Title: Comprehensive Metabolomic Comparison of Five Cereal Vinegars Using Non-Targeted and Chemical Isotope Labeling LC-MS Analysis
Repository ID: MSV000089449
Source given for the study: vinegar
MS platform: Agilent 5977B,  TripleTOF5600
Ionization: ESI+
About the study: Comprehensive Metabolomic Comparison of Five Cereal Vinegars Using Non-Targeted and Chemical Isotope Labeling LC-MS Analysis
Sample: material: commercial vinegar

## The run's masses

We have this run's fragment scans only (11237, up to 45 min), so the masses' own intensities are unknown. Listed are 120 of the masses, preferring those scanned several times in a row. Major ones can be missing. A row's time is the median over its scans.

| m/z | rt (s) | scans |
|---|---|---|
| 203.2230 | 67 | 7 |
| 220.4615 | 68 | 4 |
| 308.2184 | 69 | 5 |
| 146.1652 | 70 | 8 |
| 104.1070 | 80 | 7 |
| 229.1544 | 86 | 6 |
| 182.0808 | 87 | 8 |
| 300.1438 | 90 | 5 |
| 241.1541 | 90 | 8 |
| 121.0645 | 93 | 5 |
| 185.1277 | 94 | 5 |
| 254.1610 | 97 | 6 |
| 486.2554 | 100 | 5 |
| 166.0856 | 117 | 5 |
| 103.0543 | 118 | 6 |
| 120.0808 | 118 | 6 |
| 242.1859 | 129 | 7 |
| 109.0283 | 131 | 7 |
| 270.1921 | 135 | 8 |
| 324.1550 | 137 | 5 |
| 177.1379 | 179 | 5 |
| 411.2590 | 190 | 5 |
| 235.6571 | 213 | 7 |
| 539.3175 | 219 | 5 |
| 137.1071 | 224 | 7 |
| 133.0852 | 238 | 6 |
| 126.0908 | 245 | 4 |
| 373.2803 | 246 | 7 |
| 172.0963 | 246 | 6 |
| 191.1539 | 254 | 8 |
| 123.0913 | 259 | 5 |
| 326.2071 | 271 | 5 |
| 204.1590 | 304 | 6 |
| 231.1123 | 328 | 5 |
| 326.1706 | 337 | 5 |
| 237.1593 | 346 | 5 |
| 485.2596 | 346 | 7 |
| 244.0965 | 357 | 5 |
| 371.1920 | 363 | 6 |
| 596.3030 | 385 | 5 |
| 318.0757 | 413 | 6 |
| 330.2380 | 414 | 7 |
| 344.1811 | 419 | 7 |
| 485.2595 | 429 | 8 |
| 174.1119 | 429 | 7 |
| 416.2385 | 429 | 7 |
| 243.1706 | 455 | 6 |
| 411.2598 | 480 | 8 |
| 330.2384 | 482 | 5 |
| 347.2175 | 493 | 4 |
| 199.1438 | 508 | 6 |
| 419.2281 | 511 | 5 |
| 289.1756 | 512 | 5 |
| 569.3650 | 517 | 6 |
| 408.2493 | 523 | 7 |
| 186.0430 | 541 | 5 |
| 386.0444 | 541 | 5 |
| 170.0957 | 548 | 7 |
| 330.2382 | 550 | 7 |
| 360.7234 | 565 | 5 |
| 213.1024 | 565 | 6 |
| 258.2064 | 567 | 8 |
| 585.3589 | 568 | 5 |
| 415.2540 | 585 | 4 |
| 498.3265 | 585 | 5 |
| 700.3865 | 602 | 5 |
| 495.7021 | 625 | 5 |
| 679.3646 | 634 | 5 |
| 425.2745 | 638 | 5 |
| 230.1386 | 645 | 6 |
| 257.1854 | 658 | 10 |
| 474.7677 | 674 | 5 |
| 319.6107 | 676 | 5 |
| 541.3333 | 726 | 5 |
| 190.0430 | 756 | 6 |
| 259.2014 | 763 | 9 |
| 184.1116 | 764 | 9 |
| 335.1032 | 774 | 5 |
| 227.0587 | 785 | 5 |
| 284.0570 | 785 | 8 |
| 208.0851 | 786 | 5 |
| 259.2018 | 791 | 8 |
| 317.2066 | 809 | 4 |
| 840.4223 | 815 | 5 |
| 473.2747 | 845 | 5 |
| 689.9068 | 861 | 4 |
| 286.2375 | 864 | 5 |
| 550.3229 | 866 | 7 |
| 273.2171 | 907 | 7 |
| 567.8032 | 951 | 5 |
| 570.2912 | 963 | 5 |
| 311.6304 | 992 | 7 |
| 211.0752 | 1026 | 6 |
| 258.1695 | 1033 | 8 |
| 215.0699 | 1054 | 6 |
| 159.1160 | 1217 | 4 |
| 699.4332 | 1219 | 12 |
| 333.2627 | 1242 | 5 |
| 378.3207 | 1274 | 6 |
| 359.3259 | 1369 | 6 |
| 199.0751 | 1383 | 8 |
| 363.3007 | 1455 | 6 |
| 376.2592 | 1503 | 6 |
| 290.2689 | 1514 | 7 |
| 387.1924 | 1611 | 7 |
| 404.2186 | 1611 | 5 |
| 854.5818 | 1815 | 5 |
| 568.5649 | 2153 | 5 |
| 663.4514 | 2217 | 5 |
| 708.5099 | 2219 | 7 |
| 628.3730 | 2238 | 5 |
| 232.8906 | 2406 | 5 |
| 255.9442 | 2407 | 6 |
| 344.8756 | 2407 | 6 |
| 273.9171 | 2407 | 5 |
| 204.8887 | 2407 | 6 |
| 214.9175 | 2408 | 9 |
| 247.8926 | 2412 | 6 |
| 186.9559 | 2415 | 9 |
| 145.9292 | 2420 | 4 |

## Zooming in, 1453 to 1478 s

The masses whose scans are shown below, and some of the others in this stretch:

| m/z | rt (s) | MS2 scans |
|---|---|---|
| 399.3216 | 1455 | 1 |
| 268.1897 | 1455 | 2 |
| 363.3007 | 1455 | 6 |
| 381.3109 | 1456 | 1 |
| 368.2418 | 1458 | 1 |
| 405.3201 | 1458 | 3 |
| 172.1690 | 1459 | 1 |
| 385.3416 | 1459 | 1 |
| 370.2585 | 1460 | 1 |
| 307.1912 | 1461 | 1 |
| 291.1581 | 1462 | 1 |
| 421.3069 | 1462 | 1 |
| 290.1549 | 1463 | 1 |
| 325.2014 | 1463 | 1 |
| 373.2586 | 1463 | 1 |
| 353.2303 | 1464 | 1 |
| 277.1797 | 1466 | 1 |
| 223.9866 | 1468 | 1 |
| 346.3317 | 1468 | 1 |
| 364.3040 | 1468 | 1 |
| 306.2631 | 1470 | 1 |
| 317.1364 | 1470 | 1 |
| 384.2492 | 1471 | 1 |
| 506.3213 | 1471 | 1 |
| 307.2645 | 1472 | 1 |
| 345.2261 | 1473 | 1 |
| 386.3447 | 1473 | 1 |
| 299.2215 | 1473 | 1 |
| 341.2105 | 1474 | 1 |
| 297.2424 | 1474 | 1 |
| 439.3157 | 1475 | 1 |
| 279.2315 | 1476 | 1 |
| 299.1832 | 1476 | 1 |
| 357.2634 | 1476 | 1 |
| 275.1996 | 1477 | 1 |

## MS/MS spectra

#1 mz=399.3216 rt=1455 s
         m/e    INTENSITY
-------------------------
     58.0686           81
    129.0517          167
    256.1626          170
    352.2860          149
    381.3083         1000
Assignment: Ion formula probably C22H43N2O4+. This ion alone may not settle the call.

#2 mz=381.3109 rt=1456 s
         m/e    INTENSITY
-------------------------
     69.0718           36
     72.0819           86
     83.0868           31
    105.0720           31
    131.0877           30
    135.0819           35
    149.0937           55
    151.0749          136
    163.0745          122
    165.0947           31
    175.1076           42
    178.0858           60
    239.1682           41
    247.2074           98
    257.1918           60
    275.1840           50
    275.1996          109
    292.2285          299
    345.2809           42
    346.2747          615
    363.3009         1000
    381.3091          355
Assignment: The ion is C22H41N2O3+. Confidence 0.98.
Peak formulas, by exact mass: 72.0819 = C4H10N+ | 151.0749 = C9H11O2+ | 163.0745 = C10H11O2+ | 175.1076 = C7H15N2O3+ | 178.0858 = C10H12NO2+ | 247.2074 = C17H27O+ (C5H14N2O2 lost) | 292.2285 = C18H30NO2+ (C4H11NO lost) | 346.2747 = C22H36NO2+ (H2O + NH3 lost) | 363.3009 = C22H39N2O2+ (H2O lost) | 381.3091 = C22H41N2O3+ precursor

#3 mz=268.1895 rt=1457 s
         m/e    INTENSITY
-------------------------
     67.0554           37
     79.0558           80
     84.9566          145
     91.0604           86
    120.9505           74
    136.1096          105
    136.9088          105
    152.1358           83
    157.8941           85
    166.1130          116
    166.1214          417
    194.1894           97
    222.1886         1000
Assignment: Ion formula probably C15H26NO3+. Much of the strong signal is not assigned to this ion.

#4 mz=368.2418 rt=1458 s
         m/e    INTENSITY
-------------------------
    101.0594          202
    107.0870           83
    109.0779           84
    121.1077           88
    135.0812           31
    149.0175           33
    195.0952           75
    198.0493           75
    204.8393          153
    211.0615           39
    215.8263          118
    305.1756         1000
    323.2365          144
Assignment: Ion formula probably C20H34NO5+. Confidence 0.72.
Peak formulas, by exact mass: 101.0594 = C5H9O2+ | 305.1756 = C18H25O4+

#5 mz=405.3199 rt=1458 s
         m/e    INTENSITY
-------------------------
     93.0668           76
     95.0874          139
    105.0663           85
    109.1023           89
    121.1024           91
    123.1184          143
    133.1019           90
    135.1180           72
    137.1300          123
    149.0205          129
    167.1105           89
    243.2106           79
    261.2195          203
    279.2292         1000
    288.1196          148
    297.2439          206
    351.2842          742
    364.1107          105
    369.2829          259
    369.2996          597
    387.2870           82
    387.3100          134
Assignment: Ion formula probably C22H45O6+. Much of the strong signal is not assigned to this ion.

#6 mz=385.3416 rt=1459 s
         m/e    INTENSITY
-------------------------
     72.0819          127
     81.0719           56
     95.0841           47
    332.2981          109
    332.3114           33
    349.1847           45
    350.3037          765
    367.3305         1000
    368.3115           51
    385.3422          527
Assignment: C22H45N2O3+; most likely C22H44N2O3 as [M+H]+. No structure assigned. Confidence 0.96.
Peak formulas, by exact mass: 72.0819 = C4H10N+ | 350.3037 = C22H40NO2+ (H2O + NH3 lost) | 367.3305 = C22H43N2O2+ (H2O lost) | 385.3422 = C22H45N2O3+ precursor

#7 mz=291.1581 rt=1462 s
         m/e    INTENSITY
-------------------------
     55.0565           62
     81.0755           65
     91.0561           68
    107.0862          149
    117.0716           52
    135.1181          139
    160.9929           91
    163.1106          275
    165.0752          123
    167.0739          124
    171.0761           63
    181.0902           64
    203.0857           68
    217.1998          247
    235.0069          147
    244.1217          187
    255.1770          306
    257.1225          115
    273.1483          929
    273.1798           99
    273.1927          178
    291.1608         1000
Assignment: C17H23O4+; most likely C17H22O4 as [M+H]+. No structure assigned.

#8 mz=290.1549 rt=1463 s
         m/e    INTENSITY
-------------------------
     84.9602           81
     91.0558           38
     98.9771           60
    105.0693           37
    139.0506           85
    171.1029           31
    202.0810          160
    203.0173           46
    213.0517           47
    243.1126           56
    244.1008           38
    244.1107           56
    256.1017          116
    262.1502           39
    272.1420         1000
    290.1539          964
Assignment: Tentative formulas, best first: C20H20NO+, score 0.57. Top candidate: [M+H]+ of C20H19NO.

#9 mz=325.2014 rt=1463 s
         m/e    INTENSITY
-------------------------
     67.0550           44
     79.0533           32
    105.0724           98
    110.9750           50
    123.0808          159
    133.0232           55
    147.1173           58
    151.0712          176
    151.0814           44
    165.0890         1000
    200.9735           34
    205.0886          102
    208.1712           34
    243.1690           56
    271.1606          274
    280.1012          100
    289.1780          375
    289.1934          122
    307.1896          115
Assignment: Ion formula probably C18H29O5+. This spectrum alone may not be enough to confirm it. Much of the strong signal is not assigned to this ion.

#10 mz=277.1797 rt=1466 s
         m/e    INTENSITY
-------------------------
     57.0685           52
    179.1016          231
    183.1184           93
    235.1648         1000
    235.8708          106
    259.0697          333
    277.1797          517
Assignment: The ion is C17H25O3+. This scan alone may not settle the call. Much of the strong signal is not assigned to this ion.

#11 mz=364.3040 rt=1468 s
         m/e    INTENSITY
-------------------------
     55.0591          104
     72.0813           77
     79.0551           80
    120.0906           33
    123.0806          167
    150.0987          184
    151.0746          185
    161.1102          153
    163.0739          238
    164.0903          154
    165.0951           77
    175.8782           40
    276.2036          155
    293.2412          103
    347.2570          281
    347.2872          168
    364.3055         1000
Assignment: By mass alone: 79.0551 C6H7+, 72.0813 C4H10N+.

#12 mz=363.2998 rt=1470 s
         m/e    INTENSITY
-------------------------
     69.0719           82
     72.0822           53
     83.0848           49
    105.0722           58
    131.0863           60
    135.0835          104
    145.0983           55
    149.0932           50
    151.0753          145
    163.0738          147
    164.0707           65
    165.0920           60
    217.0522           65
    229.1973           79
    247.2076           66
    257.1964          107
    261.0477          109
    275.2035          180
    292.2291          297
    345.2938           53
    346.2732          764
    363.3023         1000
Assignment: Neutral losses: NH3 to 346.2732. Tentative formulas, best first: C22H39N2O2+, score 0.95. Top candidate: [M+H]+ of C22H38N2O2. If C22H39N2O2+: fragment formulas: 346.2732 C22H36NO2+, 292.2291 C18H30NO2+, 247.2076 C17H27O+, 165.0920 C10H13O2+, 164.0707 C9H10NO2+, 151.0753 C9H11O2+, 145.0983 C6H13N2O2+, 131.0863 C10H11+, 83.0848 C6H11+.

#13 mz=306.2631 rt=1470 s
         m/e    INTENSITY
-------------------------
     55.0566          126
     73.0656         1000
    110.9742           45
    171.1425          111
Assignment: The ion is C16H36NO4+. Confidence 0.98.
Peak formulas, by exact mass: 73.0656 = C4H9O+

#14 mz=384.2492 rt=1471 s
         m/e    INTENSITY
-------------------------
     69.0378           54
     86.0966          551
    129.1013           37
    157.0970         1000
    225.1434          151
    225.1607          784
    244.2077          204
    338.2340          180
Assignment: Tentative formulas, best first: C19H34N3O5+, score 0.56. Top candidate: [M+H]+ of C19H33N3O5. If C19H34N3O5+: fragments: 244.2077 C17H26N+, 225.1607 C12H21N2O2+, 225.1434 C8H21N2O5+, 157.0970 C7H13N2O2+, 86.0966 C5H12N+.

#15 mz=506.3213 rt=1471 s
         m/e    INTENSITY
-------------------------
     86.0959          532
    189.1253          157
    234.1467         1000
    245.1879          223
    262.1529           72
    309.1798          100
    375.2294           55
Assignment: By mass alone: 86.0959 C5H12N+. Possible markers: 86.0959 (leucine or isoleucine immonium). Tentative formulas, best first: C23H50NNaO7P+, score 0.16.

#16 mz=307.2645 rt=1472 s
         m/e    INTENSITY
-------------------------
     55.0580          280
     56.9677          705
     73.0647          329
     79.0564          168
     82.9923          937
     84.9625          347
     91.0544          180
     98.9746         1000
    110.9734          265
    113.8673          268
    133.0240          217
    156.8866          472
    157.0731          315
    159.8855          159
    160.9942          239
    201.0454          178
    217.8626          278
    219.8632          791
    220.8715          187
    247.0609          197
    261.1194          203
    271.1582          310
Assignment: Ion formula probably C16H36NO4+. What was isolated is the M+1 isotope of that ion.

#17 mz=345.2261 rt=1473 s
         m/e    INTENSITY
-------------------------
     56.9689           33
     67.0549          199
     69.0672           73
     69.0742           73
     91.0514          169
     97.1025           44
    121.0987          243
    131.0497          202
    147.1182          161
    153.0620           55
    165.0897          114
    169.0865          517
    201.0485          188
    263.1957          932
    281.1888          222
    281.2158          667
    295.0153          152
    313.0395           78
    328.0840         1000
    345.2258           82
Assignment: By mass alone: 147.1182 C11H15+, 67.0549 C5H7+.

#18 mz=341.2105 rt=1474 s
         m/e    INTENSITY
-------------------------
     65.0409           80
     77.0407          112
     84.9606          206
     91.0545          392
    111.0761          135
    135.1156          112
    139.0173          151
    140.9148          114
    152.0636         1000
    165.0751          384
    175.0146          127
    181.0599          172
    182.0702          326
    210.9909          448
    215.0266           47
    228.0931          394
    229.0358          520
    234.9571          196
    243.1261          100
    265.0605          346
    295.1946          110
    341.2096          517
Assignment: C22H29O3+; most likely C22H28O3 as [M+H]+. No structure assigned. Much of the strong signal is not assigned to this ion.

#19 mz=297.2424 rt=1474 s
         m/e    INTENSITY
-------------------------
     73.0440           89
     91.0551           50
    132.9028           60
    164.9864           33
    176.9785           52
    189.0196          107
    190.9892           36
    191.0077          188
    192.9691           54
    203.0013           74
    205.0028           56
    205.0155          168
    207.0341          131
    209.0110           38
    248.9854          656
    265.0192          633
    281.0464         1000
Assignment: Reads as siloxane background ion. Confidence 0.95.

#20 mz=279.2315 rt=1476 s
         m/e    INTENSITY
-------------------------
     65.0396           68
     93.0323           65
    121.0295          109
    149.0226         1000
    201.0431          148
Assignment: Ion formula probably C18H31O2+. This spectrum alone may not be enough to confirm it. Much of the strong signal is not assigned to this ion.

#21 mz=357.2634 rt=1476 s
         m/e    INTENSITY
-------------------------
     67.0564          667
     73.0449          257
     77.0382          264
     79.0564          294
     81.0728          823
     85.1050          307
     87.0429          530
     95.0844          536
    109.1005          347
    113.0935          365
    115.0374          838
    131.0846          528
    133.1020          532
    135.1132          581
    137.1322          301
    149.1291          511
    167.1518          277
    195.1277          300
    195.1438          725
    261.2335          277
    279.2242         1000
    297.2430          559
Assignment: Ion formula probably C20H37O5+. Much of the strong signal is not assigned to this ion.

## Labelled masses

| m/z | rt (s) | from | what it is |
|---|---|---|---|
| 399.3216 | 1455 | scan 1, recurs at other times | tentatively C22H43N2O4+ (perhaps background, or a peak's tail) |
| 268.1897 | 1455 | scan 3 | tentatively C15H26NO3+ (the spectrum may be mixed) |
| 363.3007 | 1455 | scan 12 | unlabelled |
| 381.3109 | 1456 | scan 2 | C22H41N2O3+ |
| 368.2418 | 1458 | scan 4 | tentatively C20H34NO5+ |
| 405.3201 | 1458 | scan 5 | tentatively C22H45O6+ (the spectrum may be mixed) |
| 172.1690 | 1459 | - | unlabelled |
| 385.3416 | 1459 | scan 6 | probably C22H44N2O3 [M+H]+ |
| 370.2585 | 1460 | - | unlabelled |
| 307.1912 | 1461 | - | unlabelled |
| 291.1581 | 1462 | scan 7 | probably C17H22O4 [M+H]+ |
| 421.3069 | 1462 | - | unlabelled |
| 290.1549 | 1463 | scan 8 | unlabelled |
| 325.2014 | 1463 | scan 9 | tentatively C18H29O5+ (the spectrum may be mixed) |
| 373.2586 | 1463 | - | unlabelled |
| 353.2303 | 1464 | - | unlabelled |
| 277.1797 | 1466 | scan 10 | probably C17H25O3+ (the spectrum may be mixed) |
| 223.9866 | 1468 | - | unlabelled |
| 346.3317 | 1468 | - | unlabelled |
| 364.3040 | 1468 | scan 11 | unlabelled |
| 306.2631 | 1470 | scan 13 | C16H36NO4+ |
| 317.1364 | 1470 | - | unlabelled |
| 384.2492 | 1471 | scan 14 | unlabelled |
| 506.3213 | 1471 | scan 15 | unlabelled |
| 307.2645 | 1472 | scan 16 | perhaps an isotope peak of C16H36NO4+ |
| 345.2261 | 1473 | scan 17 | unlabelled |
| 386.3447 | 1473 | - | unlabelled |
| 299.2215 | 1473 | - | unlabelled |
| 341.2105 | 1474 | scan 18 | probably C22H28O3 [M+H]+ (the spectrum may be mixed) |
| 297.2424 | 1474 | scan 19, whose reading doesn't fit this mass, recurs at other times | unlabelled (perhaps background, or a peak's tail) |
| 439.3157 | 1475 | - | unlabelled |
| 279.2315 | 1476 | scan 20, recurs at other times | tentatively C18H31O2+ (the spectrum may be mixed) (perhaps background, or a peak's tail) |
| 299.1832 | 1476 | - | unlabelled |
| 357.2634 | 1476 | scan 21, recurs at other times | tentatively C20H37O5+ (the spectrum may be mixed) (perhaps background, or a peak's tail) |
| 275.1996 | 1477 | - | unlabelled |